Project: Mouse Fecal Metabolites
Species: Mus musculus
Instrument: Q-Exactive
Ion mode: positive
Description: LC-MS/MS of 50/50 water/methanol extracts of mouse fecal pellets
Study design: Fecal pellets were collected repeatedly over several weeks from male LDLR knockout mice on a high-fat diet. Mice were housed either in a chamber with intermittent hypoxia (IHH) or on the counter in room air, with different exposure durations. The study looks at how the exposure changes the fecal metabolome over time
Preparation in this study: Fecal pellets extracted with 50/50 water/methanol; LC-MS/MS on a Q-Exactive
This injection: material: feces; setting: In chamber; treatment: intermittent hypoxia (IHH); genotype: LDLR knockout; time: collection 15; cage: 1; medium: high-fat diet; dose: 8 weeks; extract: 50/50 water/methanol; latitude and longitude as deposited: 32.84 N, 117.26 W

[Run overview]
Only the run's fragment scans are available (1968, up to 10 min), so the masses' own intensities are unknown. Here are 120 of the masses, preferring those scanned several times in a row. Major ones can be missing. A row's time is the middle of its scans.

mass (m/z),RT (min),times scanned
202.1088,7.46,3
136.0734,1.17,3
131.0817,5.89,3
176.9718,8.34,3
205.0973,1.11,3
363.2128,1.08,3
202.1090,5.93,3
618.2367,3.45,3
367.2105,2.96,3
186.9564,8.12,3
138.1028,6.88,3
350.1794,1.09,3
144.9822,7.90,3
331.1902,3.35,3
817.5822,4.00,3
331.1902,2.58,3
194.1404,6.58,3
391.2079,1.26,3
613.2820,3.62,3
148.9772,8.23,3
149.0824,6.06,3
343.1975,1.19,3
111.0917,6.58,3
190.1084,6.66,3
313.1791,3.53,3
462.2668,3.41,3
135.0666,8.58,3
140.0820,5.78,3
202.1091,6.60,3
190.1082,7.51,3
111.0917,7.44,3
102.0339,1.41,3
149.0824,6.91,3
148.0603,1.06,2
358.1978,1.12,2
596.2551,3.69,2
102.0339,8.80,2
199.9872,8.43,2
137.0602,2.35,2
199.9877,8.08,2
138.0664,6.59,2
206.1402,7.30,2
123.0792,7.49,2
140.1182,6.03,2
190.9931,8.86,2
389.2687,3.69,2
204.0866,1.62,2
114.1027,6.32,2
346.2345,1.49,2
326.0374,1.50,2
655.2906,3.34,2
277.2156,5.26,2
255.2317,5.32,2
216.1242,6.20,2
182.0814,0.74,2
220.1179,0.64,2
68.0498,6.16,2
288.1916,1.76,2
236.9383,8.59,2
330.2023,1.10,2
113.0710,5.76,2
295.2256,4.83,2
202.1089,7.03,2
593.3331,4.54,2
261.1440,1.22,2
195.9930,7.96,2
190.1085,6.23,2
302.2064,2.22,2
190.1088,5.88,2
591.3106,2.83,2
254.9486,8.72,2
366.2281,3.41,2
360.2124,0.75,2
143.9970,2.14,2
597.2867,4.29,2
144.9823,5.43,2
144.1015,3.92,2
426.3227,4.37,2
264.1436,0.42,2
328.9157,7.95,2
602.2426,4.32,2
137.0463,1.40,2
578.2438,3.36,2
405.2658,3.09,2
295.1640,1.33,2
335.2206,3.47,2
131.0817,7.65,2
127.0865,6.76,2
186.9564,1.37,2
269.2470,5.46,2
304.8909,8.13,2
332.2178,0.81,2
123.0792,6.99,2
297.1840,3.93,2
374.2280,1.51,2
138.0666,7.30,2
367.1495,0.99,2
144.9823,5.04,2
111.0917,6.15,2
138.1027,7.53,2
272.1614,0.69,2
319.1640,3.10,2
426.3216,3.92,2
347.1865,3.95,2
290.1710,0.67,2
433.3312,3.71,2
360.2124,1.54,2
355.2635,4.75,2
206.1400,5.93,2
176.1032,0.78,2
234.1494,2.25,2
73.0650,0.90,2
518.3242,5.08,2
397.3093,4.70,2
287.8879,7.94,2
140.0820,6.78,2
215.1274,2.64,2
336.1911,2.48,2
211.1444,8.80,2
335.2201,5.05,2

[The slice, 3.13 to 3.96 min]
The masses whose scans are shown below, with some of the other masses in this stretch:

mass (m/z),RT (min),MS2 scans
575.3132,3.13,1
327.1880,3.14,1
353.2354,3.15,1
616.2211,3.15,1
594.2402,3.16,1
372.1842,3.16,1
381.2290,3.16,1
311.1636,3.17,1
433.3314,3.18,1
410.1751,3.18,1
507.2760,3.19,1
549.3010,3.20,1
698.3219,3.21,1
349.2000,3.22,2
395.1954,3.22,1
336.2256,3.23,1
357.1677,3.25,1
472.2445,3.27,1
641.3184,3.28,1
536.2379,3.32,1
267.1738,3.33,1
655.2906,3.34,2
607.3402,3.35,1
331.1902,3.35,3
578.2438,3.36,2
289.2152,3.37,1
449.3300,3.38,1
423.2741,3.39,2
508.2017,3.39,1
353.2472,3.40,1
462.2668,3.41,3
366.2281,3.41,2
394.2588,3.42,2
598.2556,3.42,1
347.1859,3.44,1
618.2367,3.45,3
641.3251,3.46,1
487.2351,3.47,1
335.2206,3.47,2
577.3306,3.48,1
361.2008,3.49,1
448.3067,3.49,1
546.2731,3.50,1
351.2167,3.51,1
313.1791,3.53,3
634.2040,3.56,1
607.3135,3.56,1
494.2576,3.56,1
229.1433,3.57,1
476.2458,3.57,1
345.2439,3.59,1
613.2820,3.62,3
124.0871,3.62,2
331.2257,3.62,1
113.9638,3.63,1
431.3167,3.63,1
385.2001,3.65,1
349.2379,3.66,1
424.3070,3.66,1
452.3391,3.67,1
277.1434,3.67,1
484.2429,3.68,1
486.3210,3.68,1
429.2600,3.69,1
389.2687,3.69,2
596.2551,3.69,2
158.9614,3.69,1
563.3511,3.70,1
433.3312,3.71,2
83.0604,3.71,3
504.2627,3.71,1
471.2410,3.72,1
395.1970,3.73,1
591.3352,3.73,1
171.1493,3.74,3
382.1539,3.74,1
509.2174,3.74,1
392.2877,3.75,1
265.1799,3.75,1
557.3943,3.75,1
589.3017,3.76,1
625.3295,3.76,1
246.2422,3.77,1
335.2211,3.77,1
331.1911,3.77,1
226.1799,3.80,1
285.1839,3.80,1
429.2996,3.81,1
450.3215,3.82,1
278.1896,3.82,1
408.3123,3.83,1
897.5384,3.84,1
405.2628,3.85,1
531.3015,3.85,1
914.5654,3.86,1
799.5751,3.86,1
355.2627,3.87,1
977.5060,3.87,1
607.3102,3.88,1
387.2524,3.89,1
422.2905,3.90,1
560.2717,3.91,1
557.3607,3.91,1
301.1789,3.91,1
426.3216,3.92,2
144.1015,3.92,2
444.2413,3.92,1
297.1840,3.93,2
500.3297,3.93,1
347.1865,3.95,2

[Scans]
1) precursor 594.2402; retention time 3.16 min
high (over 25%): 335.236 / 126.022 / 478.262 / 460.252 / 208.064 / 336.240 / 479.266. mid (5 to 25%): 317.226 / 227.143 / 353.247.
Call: Likely formula C26H43NO10S2 ([M+H]+, ion C26H44NO10S2+). Estimated probability 0.81. Likely class: Steroids and steroid derivatives.
Candidates for C26H43NO10S2 [M+H]+, with the chance of each: CC(CCC(=O)NCCS(=O)(=O)O)C1CCC2C3C(OS(=O)(=O)O)CC4CC(=O)CCC4(C)C3CC(O)C12C (in silico) 0.10; CC(CCC(=O)NCCS(=O)(=O)O)C1CCC2C3C(=O)CC4CC(OS(=O)(=O)O)CCC4(C)C3CC(O)C12C (in silico) 0.04; CC(CCC(=O)NCCS(=O)(=O)O)C1CCC2C3C(O)CC4CC(=O)CCC4(C)C3CC(OS(=O)(=O)O)C12C (in silico) 0.03; not listed 0.83
Peak formulas, by exact mass: 126.022: C2H8NO3S+; 208.064: C7H14NO4S+; 227.143: C16H19O+; 317.226: C24H29+; 335.236: C24H31O+; 353.247: C24H33O2+

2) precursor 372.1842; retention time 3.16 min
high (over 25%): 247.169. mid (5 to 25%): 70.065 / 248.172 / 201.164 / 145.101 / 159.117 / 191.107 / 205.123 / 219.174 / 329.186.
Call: Best ion formula, uncertain: C18H30NO5S+. Estimated probability 0.54.
Peak formulas, by exact mass: 70.065: C4H8N+; 145.101: C11H13+; 159.117: C12H15+; 191.107: C12H15O2+ (C6H15NO3S lost); 201.164: C15H21+ (C3H9NO5S lost); 205.123: C13H17O2+ (C5H13NO3S lost); 219.174: C15H23O+ (C3H7NO4S lost); 247.169: C16H23O2+ (C2H7NO3S lost)

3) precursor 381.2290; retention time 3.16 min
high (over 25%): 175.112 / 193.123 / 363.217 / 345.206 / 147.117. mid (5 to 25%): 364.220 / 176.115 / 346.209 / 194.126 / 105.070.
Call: Likely formula C21H32O6 ([M+H]+, ion C21H33O6+). Estimated probability 0.75.
Peak formulas, by exact mass: 105.070: C8H9+; 147.117: C11H15+; 175.112: C12H15O+; 193.123: C12H17O2+ (C9H16O4 lost); 345.206: C21H29O4+ (2 H2O lost); 363.217: C21H31O5+ (H2O lost)

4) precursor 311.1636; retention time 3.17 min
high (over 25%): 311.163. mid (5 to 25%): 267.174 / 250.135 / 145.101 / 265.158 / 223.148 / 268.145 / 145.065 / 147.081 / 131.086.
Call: Best ion formula, uncertain: C20H23O3+. A better scan would help confirm this. Estimated probability 0.75.
Peak formulas, by exact mass: 131.086: C10H11+ (C10H12O3 lost); 145.065: C10H9O+ (C10H14O2 lost); 145.101: C11H13+ (C9H10O3 lost); 147.081: C10H11O+ (C10H12O2 lost); 223.148: C17H19+ (C3H4O3 lost); 250.135: C18H18O+•; 265.158: C19H21O+ (CH2O2 lost); 267.174: C19H23O+ (CO2 lost); 268.145: C18H20O2+•; 311.163: precursor

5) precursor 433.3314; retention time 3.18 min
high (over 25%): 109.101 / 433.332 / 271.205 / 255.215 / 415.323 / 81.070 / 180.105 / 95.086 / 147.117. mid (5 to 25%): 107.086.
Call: Small ions: 147.117 C11H15+, 109.101 C8H13+, 107.086 C8H11+, 95.086 C7H11+, 81.070 C6H9+. Formula: undetermined. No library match.

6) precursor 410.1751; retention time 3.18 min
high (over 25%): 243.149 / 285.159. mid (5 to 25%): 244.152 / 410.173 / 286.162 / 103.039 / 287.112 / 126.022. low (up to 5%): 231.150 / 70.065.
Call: Best ion formula, uncertain: C19H28N3O5S+. Estimated probability 0.58.
Peak formulas, by exact mass: 70.065: C4H8N+; 103.039: C4H7O3+; 126.022: C2H8NO3S+; 231.150: C14H19N2O+ (C5H9NO4S lost); 243.149: C15H19N2O+ (C4H9NO4S lost); 285.159: C17H21N2O2+ (C2H7NO3S lost); 410.173: precursor

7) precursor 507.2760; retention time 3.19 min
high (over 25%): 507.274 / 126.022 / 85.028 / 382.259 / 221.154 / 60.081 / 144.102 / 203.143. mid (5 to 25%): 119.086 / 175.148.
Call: Likely formula C23H42N2O8S ([M+H]+, ion C23H43N2O8S+). Estimated probability 0.78.
Candidates for C23H42N2O8S [M+H]+, with the chance of each: C[N+](C)(C)CC(CC(=O)[O-])OC(=O)CCCCCCCC=CCCCC(=O)NCCS(=O)(=O)O (in silico) 0.11; not listed 0.89
Peak formulas, by exact mass: 60.081: C3H10N+; 85.028: C4H5O2+; 119.086: C9H11+; 126.022: C2H8NO3S+; 144.102: C7H14NO2+; 175.148: C13H19+; 203.143: C14H19O+; 221.154: C14H21O2+; 382.259: C21H36NO5+ (C2H7NO3S lost); 507.274: precursor

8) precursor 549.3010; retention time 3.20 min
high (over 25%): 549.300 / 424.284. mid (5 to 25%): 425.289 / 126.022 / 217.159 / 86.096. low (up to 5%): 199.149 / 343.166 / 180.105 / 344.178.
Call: Small ions: 86.096 C5H12N+. Possible markers: 86.096 (leucine or isoleucine immonium). Formula: undetermined. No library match.

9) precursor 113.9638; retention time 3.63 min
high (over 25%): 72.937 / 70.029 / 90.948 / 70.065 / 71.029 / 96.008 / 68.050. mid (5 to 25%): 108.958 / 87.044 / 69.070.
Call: Probably not a sample metabolite as such: iron adduct ion, FeC2H4NO+. Estimated probability 0.97.

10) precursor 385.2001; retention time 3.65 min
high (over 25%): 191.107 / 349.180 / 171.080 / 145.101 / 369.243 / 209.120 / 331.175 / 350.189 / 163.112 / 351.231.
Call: Best ion formula, uncertain: C23H29O5+. Estimated probability 0.90.
Peak formulas, by exact mass: 145.101: C11H13+; 163.112: C11H15O+; 171.080: C12H11O+; 191.107: C12H15O2+ (C11H14O3 lost); 349.180: C23H25O3+ (2 H2O lost); 350.189: C23H26O3+•

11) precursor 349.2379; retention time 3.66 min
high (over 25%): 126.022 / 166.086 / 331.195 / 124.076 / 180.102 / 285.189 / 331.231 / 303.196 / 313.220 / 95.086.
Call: The ion is C21H33O4+. A better scan would help confirm this. Much of the strong signal is not assigned to this ion.

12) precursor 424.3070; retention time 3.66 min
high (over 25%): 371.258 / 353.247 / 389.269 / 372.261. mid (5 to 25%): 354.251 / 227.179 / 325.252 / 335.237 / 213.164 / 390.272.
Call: [M+NH4]+ of C24H38O5; probably 3-alpha-7-beta-12-keto, CC(CCC(=O)O)C1CCC2C3C(O)CC4CC(O)CCC4(C)C3CC(=O)C12C or a near isomer. Estimated probability 0.85. Likely class: Steroids and steroid derivatives.
Candidates for C24H38O5 [M+NH4]+, with the chance of each: 3-alpha-7-beta-12-keto, CC(CCC(=O)O)C1CCC2C3C(O)CC4CC(O)CCC4(C)C3CC(=O)C12C 0.47; CC(CCC(=O)O)C1CCC2C3C(=O)C(O)C4CC(O)CCC4(C)C3CCC12C 0.05; 3alpha,12beta-Dihydroxy-11-oxo-5beta-cholan-24-oic Acid, CC(CCC(=O)O)C1CCC2C3CCC4CC(O)CCC4(C)C3C(=O)C(O)C12C 0.04; CC(CCC(=O)O)C1CCC2C3OC(=O)CC4CC(O)CCC4(C)C3CCC12C 0.03; CC(CCC(=O)O)C1CC(=O)C2C3CCC4CC(O)CCC4(C)C3CC(O)C12C 0.03; not listed 0.38
Peak formulas, by exact mass: 213.164: C16H21+; 227.179: C17H23+; 325.252: C23H33O+; 335.237: C24H31O+; 353.247: C24H33O2+; 371.258: C24H35O3+ (2 H2O + NH3 lost); 389.269: C24H37O4+ (H2O + NH3 lost)

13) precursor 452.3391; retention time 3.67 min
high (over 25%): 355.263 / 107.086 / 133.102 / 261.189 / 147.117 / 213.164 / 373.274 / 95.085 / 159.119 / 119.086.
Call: Best ion formula, uncertain: C26H46NO5+. Estimated probability 0.74. Likely class: Steroids and steroid derivatives.
Peak formulas, by exact mass: 95.085: C7H11+; 107.086: C8H11+; 119.086: C9H11+; 133.102: C10H13+; 147.117: C11H15+; 213.164: C16H21+; 355.263: C24H35O2+; 373.274: C24H37O3+

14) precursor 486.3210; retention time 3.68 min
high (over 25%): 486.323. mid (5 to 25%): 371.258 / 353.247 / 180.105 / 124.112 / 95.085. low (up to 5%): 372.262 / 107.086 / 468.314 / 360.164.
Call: Best ion formula, uncertain: C29H44NO5+.

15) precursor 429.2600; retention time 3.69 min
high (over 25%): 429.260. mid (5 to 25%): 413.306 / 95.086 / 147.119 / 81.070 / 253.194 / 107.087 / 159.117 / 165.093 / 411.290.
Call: Small ions: 159.117 C12H15+, 95.086 C7H11+, 81.070 C6H9+. Formula: undetermined. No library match.

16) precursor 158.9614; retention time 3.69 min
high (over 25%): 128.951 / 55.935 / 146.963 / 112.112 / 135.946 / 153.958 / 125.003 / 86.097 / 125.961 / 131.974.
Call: Likely salt cluster ion. Estimated probability 0.97.

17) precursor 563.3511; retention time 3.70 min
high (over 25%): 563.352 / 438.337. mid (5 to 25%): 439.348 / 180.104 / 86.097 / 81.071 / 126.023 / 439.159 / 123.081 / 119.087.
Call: Best ion formula, uncertain: C31H51N2O5S+. Another ion of the same compound would help confirm this. Estimated probability 0.72.
Peak formulas, by exact mass: 81.071: C6H9+; 86.097: C5H12N+; 123.081: C8H11O+; 438.337: C29H44NO2+ (C2H7NO3S lost); 563.352: precursor

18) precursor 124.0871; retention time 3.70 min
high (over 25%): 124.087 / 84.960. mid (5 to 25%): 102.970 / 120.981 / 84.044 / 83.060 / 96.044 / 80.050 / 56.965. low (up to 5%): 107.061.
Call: Best ion formula, uncertain: C6H10N3+.

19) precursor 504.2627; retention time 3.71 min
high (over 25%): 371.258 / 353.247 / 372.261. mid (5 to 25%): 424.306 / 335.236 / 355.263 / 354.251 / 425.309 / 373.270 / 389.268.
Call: Best ion formula, uncertain: C24H42NO8S+.

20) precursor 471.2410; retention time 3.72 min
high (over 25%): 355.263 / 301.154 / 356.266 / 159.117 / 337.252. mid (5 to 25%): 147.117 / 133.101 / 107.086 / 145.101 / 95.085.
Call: Best ion formula, uncertain: C24H39O7S+. Estimated probability 0.74. Likely class: Steroids and steroid derivatives.
Peak formulas, by exact mass: 95.085: C7H11+; 107.086: C8H11+; 133.101: C10H13+; 145.101: C11H13+; 147.117: C11H15+; 159.117: C12H15+

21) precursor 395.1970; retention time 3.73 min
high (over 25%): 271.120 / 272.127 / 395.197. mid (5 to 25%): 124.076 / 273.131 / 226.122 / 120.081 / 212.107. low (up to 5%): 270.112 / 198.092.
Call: Best ion formula, uncertain: C23H27N2O4+. Estimated probability 0.81.
Peak formulas, by exact mass: 120.081: C8H10N+; 124.076: C7H10NO+; 198.092: C13H12NO+ (C10H15NO3 lost); 212.107: C14H14NO+ (C9H13NO3 lost); 226.122: C15H16NO+ (C8H11NO3 lost); 270.112: C16H16NO3+ (C7H11NO lost); 271.120: C16H17NO3+•; 395.197: precursor

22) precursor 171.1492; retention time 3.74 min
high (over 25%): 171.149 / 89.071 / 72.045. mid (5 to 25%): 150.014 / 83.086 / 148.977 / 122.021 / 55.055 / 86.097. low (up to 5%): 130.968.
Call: [M+H]+ of C9H18N2O; best candidate, uncertain: 3-Cyclohexyl-1,1-dimethylurea, CN(C)C(=O)NC1CCCCC1. Estimated probability 0.62.
Candidates for C9H18N2O [M+H]+, with the chance of each: 3-Cyclohexyl-1,1-dimethylurea, CN(C)C(=O)NC1CCCCC1 0.62; not listed 0.38
Peak formulas, by exact mass: 55.055: C4H7+ (C5H12N2O lost); 72.045: C3H6NO+ (C6H13N lost); 83.086: C6H11+ (C3H8N2O lost); 86.097: C5H12N+ (C4H7NO lost); 89.071: C3H9N2O+ (C6H10 lost); 171.149: precursor

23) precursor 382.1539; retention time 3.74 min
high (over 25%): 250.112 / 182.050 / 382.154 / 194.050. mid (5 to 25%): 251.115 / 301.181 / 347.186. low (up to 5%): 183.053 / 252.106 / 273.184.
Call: [M+H]+ of C16H23N5O4S, probably CSc1nc(NCC=C(C)C)c2ncn(C3OC(CO)C(O)C3O)c2n1. Estimated probability 0.74. Likely class: Purine nucleosides.
Candidates for C16H23N5O4S [M+H]+, with the chance of each: CSc1nc(NCC=C(C)C)c2ncn(C3OC(CO)C(O)C3O)c2n1 0.74; not listed 0.26
Peak formulas, by exact mass: 182.050: C6H8N5S+; 194.050: C7H8N5S+ (C9H16O4 lost); 250.112: C11H16N5S+ (*n1cnc2c(NCC=C(C)C)nc(SC)nc21); 252.106: C13H18NO2S+ (C3H6N4O2 lost); 382.154: precursor

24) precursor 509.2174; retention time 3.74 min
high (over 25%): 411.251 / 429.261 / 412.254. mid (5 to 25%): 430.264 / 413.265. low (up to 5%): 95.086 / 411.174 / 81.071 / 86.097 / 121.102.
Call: Likely formula C24H38O8S ([M+Na]+, ion C24H38NaO8S+). Estimated probability 0.90. Likely class: Steroids and steroid derivatives. A better scan would help confirm this.
Peak formulas, by exact mass: 411.251: C24H36NaO4+ (H2O4S lost); 413.265: C24H38NaO4+ (O4S lost); 429.261: C24H38NaO5+ (SO3 lost)

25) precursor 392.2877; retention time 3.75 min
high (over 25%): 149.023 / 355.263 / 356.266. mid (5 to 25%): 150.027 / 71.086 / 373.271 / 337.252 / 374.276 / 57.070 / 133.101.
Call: The ion is C24H39O4+. Estimated probability 0.97. Likely class: Steroids and steroid derivatives. The selected precursor is its M+1 isotope peak.

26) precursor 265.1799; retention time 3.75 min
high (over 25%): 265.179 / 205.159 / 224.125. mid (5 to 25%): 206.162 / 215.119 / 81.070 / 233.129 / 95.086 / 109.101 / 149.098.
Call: The ion is C16H25O3+. A better scan would help confirm this. Estimated probability 0.98.
Peak formulas, by exact mass: 81.070: C6H9+ (C10H16O3 lost); 95.086: C7H11+ (C9H14O3 lost); 109.101: C8H13+ (C8H12O3 lost); 205.159: C14H21O+ (C2H4O2 lost); 265.179: precursor

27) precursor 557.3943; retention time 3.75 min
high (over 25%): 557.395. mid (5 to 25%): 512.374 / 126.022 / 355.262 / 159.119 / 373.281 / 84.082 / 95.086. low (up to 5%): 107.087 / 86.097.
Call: Mass differences fit CH3NO to 512.374. Small ions: 95.086 C7H11+, 86.097 C5H12N+, 84.082 C5H10N+. Possible markers: 86.097 (leucine or isoleucine immonium), 84.082 (lysine or pipecolate immonium). Formula: undetermined. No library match.

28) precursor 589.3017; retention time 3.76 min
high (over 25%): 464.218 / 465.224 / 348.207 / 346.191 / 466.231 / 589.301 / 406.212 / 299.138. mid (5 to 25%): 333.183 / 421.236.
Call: Likely formula C33H40N4O6 ([M+H]+, ion C33H41N4O6+). Estimated probability 0.82. Likely class: Tetrapyrroles and derivatives.
Candidates for C33H40N4O6 [M+H]+, with the chance of each: CC=C1C(=CC2=NC(=Cc3[nH]c(CC4NC(=O)C(CC)=C4C)c(C)c3CCC(=O)O)C(CCC(=O)O)=C2C)NC(=O)C1C (in silico) 0.10; not listed 0.90
Peak formulas, by exact mass: 299.138: C17H19N2O3+; 333.183: C21H23N3O+•; 346.191: C22H24N3O+; 348.207: C22H26N3O+; 406.212: C24H28N3O3+ (C9H13NO3 lost); 464.218: C26H30N3O5+ (C7H11NO lost); 465.224: C26H31N3O5+•; 589.301: precursor

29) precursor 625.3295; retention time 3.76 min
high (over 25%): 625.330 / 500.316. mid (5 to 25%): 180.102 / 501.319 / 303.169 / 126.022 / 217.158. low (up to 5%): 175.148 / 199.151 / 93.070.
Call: Small ions: 93.070 C7H9+. Formula: undetermined. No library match.

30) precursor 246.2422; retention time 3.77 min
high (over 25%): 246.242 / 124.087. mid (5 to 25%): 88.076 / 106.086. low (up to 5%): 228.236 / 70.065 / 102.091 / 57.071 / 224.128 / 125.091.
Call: The ion is C14H32NO2+.

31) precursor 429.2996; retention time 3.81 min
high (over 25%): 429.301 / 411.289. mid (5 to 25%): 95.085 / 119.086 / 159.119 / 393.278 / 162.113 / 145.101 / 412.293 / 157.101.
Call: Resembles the [M+H-H2O]+ spectrum of Gitoxigenin (CC12CCC(O)CC1CCC1C2CCC2(C)C(C3=CC(=O)OC3)C(O)CC12O, m/z 373.2373); the precursor differs by +C4H8. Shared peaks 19, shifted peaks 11. That gives C27H41O4+. Treat the relationship as a lead only.
Peak formulas, by exact mass: 95.085: C7H11+; 119.086: C9H11+; 145.101: C11H13+; 157.101: C12H13+; 393.278: C27H37O2+ (2 H2O lost); 411.289: C27H39O3+ (H2O lost); 429.301: precursor

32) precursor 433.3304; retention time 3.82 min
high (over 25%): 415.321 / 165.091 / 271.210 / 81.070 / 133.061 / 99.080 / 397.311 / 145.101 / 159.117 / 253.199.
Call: Mass differences fit H2O to 415.321, 2 H2O to 397.311. Small ions: 159.117 C12H15+, 145.101 C11H13+, 99.080 C6H11O+, 81.070 C6H9+. Formula: undetermined. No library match.

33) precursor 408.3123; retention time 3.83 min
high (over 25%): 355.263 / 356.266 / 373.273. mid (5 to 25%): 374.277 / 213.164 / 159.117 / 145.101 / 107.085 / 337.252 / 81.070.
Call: Tentatively 7alpha-hydroxy-3-oxo-5beta-cholan-24-oate, CC(CCC(=O)O)C1CCC2C3C(O)CC4CC(=O)CCC4(C)C3CCC12C or a related isomer (C24H38O4, [M+NH4]+). Estimated probability 0.69. Likely class: Steroids and steroid derivatives.
Peak formulas, by exact mass: 81.070: C6H9+; 107.085: C8H11+; 145.101: C11H13+; 159.117: C12H15+; 213.164: C16H21+; 337.252: C24H33O+; 355.263: C24H35O2+ (2 H2O + NH3 lost); 373.273: C24H37O3+ (H2O + NH3 lost)

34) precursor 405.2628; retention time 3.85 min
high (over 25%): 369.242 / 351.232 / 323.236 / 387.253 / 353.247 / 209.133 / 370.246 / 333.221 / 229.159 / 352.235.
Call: Tentative: 3a-7,12-diketo-cholanic-acid (C24H36O5, [M+H]+), C1CC(C(C)CCC(=O)O)C2(C)C(=O)CC3C(C(=O)CC4CC(O)CCC43C)C12, or a close isomer. (Lipids and lipid-like molecules / Steroids and steroid derivatives).
Peak formulas, by exact mass: 209.133: C16H17+; 229.159: C16H21O+ (C8H16O4 lost); 323.236: C23H31O+; 333.221: C24H29O+; 351.232: C24H31O2+ (3 H2O lost); 369.242: C24H33O3+ (2 H2O lost); 387.253: C24H35O4+ (H2O lost)

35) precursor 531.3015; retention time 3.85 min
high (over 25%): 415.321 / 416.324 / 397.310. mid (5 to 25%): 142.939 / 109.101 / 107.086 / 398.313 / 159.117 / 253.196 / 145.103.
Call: Small ions: 159.117 C12H15+, 109.101 C8H13+, 107.086 C8H11+. Formula: undetermined. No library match.

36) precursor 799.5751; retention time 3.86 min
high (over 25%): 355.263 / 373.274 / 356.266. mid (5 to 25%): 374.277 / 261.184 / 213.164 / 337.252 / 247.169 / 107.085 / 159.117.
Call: Best ion formula, uncertain: C48H79O9+. Another ion of the same compound would help confirm this. Estimated probability 0.77.
Peak formulas, by exact mass: 107.085: C8H11+; 159.117: C12H15+; 213.164: C16H21+; 247.169: C16H23O2+; 261.184: C17H25O2+; 337.252: C24H33O+; 355.263: C24H35O2+; 373.274: C24H37O3+

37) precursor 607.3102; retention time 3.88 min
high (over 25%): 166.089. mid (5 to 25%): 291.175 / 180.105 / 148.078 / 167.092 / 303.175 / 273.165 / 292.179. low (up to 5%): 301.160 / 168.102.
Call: Likely formula C33H42N4O7 ([M+H]+, ion C33H43N4O7+). Much of the strong signal is not assigned to this ion.

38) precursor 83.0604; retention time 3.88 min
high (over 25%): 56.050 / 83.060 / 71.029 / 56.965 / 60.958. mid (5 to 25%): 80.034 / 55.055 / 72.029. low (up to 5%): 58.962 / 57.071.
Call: The ion is C4H7N2+. A better scan would help confirm this.

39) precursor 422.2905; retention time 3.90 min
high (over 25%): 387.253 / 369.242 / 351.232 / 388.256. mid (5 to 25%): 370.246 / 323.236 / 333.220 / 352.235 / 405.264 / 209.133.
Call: Elutes with scan 34, and together they fit one molecule, C24H36O5, as [M+H]+ there and [M+NH4]+ here. Tentatively 3a-7,12-diketo-cholanic-acid, CC(CCC(=O)O)C1CCC2C3C(=O)CC4CC(O)CCC4(C)C3CC(=O)C12C or a related isomer (C24H36O5, [M+NH4]+). Estimated probability 0.66. Likely class: Steroids and steroid derivatives.
Candidates for C24H36O5 [M+NH4]+, with the chance of each: 3a-7,12-diketo-cholanic-acid, CC(CCC(=O)O)C1CCC2C3C(=O)CC4CC(O)CCC4(C)C3CC(=O)C12C 0.34; 3alpha-Hydroxy-1,7-dioxo-5beta-cholan-24-oic Acid, CC(CCC(=O)O)C1CCC2C3C(=O)CC4CC(O)CC(=O)C4(C)C3CCC12C 0.05; CC(CCC(=O)O)C1CCC2C3CC(=O)C4CC(=O)CCC4(C)C3CC(O)C12C 0.03; not listed 0.58
Peak formulas, by exact mass: 209.133: C16H17+; 323.236: C23H31O+; 333.220: C24H29O+; 351.232: C24H31O2+; 369.242: C24H33O3+ (2 H2O + NH3 lost); 387.253: C24H35O4+ (H2O + NH3 lost); 405.264: C24H37O5+ (NH3 lost)

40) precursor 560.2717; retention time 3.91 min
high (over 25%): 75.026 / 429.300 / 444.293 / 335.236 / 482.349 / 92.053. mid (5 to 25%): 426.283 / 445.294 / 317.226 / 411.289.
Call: Likely formula C27H45NO7S2 ([M+H]+, ion C27H46NO7S2+). Estimated probability 0.80.
Candidates for C27H45NO7S2 [M+H]+, with the chance of each: CSCCNC(=O)CCC(C)C1CCC2C3C(=O)CC4CC(OS(=O)(=O)O)CCC4(C)C3CC(O)C12C (in silico) 0.15; not listed 0.85
Peak formulas, by exact mass: 75.026: C3H7S+; 92.053: C3H10NS+; 317.226: C24H29+; 335.236: C24H31O+; 426.283: C23H40NO6+ (C4H6OS2 lost)

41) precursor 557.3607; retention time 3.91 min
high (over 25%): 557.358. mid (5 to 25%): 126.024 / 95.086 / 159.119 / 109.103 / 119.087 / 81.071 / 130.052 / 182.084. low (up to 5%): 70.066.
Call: Small ions: 95.086 C7H11+, 81.071 C6H9+, 70.066 C4H8N+. Possible markers: 70.066 (proline immonium). Formula: undetermined. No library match.

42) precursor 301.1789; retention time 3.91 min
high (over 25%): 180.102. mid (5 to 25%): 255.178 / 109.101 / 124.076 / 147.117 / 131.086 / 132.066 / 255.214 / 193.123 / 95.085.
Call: Best ion formula, uncertain: C19H25O3+. A better scan would help confirm this. Much of the strong signal is not assigned to this ion.

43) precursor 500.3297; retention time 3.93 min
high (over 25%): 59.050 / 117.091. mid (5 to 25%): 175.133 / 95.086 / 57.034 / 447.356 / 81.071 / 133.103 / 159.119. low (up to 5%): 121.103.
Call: Small ions: 117.091 C6H13O2+, 95.086 C7H11+, 81.071 C6H9+, 59.050 C3H7O+, 57.034 C3H5O+. Formula: undetermined. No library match.

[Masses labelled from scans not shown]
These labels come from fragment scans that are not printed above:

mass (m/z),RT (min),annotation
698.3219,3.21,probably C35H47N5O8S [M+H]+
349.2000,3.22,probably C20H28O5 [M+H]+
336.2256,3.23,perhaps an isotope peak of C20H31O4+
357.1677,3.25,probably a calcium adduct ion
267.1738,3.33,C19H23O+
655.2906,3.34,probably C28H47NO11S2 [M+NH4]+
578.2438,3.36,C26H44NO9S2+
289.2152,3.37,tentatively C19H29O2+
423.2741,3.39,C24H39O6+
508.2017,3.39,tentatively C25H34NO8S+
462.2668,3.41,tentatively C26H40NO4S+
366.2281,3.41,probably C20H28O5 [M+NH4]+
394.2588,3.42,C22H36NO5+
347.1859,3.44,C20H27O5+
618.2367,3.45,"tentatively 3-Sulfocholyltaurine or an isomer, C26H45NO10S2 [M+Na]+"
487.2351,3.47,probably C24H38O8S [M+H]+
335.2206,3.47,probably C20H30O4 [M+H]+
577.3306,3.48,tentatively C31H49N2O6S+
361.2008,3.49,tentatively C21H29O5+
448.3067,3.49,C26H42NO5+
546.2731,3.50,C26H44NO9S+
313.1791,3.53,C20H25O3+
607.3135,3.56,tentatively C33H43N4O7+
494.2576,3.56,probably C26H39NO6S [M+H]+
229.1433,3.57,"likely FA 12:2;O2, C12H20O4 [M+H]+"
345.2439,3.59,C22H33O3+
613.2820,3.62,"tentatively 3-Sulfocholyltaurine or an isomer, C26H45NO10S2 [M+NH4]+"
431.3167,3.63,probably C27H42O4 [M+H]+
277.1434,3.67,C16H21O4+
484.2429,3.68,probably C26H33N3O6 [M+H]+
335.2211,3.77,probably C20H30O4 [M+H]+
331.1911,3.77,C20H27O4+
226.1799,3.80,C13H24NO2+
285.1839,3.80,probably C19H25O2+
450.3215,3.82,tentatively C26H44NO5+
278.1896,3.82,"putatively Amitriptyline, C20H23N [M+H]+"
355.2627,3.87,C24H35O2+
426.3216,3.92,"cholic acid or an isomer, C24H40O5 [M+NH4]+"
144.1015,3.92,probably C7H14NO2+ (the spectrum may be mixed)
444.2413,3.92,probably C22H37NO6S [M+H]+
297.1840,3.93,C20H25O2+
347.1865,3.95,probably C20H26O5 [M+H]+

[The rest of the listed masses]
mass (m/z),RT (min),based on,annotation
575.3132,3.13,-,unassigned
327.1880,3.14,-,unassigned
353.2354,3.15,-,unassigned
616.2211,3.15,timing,probably [M+Na]+ of the molecule that gives 594.2402 (C26H43NO10S2)
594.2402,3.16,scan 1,probably C26H43NO10S2 [M+H]+
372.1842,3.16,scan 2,tentatively C18H30NO5S+
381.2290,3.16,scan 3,probably C21H32O6 [M+H]+
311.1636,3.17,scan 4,tentatively C20H23O3+
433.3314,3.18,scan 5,unassigned
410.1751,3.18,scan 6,tentatively C19H28N3O5S+
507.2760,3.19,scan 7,probably C23H42N2O8S [M+H]+
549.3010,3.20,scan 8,unassigned
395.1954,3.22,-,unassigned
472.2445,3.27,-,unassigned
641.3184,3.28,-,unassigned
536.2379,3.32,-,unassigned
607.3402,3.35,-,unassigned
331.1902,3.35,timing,probably [M+H-H2O]+ of the molecule that gives 366.2281 (C20H28O5)
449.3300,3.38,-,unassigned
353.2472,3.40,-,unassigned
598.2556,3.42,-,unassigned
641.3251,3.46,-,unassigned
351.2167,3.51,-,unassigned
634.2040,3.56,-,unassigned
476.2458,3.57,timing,probably [M+H-H2O]+ of the molecule that gives 494.2576 (C26H39NO6S)
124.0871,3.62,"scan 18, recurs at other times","tentatively C6H10N3+ (perhaps background, or a peak's tail)"
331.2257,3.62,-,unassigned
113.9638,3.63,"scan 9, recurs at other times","probably an iron adduct ion (perhaps background, or a peak's tail)"
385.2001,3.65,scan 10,tentatively C23H29O5+
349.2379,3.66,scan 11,probably C21H33O4+ (the spectrum may be mixed)
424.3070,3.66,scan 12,"likely 3-alpha-7-beta-12-keto or an isomer, C24H38O5 [M+NH4]+"
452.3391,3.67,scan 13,tentatively C26H46NO5+
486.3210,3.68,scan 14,tentatively C29H44NO5+
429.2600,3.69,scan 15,unassigned
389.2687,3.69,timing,probably [M+H-H2O]+ of the molecule that gives 424.3070 (likely 3-alpha-7-beta-12-keto or an isomer)
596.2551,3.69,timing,probably [M+H]+ of the molecule that gives 613.2820 (tentatively 3-Sulfocholyltaurine or an isomer)
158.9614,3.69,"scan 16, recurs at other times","probably a salt cluster ion (perhaps background, or a peak's tail)"
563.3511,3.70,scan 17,tentatively C31H51N2O5S+
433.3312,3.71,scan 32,unassigned
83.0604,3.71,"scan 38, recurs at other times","probably C4H7N2+ (perhaps background, or a peak's tail)"
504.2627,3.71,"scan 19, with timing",probably [M+NH4]+ of the molecule that gives 509.2174 (C24H38O8S)
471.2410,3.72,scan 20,tentatively C24H39O7S+
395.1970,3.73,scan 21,tentatively C23H27N2O4+
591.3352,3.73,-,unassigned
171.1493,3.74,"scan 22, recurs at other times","tentatively 3-Cyclohexyl-1,1-dimethylurea, C9H18N2O [M+H]+ (perhaps background, or a peak's tail)"
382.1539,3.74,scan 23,"likely CSc1nc(NCC=C(C)C)c2ncn(C3OC(CO)C(O)C3O)c2n1, C16H23N5O4S [M+H]+"
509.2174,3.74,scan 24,probably C24H38O8S [M+Na]+
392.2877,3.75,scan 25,perhaps an isotope peak of C24H39O4+
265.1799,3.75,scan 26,probably C16H25O3+
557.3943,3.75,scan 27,unassigned
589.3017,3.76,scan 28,probably C33H40N4O6 [M+H]+
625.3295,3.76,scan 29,unassigned
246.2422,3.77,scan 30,probably C14H32NO2+
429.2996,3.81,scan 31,C27H41O4+
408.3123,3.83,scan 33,"tentatively 7alpha-hydroxy-3-oxo-5beta-cholan-24-oate or an isomer, C24H38O4 [M+NH4]+"
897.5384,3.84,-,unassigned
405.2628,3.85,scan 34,"tentatively 3a-7,12-diketo-cholanic-acid or an isomer, C24H36O5 [M+H]+"
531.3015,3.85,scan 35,unassigned
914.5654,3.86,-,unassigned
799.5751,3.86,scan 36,tentatively C48H79O9+
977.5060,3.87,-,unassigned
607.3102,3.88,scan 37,probably C33H42N4O7 [M+H]+ (the spectrum may be mixed)
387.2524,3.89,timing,"probably [M+H-H2O]+ of the molecule that gives 405.2628 (tentatively 3a-7,12-diketo-cholanic-acid or an isomer)"
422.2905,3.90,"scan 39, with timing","probably [M+NH4]+ of the molecule that gives 405.2628 (tentatively 3a-7,12-diketo-cholanic-acid or an isomer)"
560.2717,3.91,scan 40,probably C27H45NO7S2 [M+H]+
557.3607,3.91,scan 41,unassigned
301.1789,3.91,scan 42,tentatively C19H25O3+ (the spectrum may be mixed)
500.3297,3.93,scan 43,unassigned

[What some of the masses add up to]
- At 3.16 min, 2 masses probably come from one molecule, C26H43NO10S2: 594.2402 [M+H]+ and 616.2211 [M+Na]+.
- At 3.41 min, 2 masses probably come from one molecule, C20H28O5: 366.2281 [M+NH4]+ and 331.1902 [M+H-H2O]+.
- At 3.56 min, 2 masses probably come from one molecule, C26H39NO6S: 494.2576 [M+H]+ and 476.2458 [M+H-H2O]+.
- At 3.62 min, 2 masses probably come from one molecule, tentatively 3-Sulfocholyltaurine or an isomer (C26H45NO10S2): 613.2820 [M+NH4]+ and 596.2551 [M+H]+.
- At 3.66 min, 2 masses probably come from one molecule, likely 3-alpha-7-beta-12-keto or an isomer (C24H38O5): 424.3070 [M+NH4]+ and 389.2687 [M+H-H2O]+.
- At 3.74 min, 2 masses probably come from one molecule, C24H38O8S: 509.2174 [M+Na]+ and 504.2627 [M+NH4]+.
- At 3.85 min, 3 masses probably come from one molecule, tentatively 3a-7,12-diketo-cholanic-acid or an isomer (C24H36O5): 405.2628 [M+H]+, 422.2905 [M+NH4]+ and 387.2524 [M+H-H2O]+.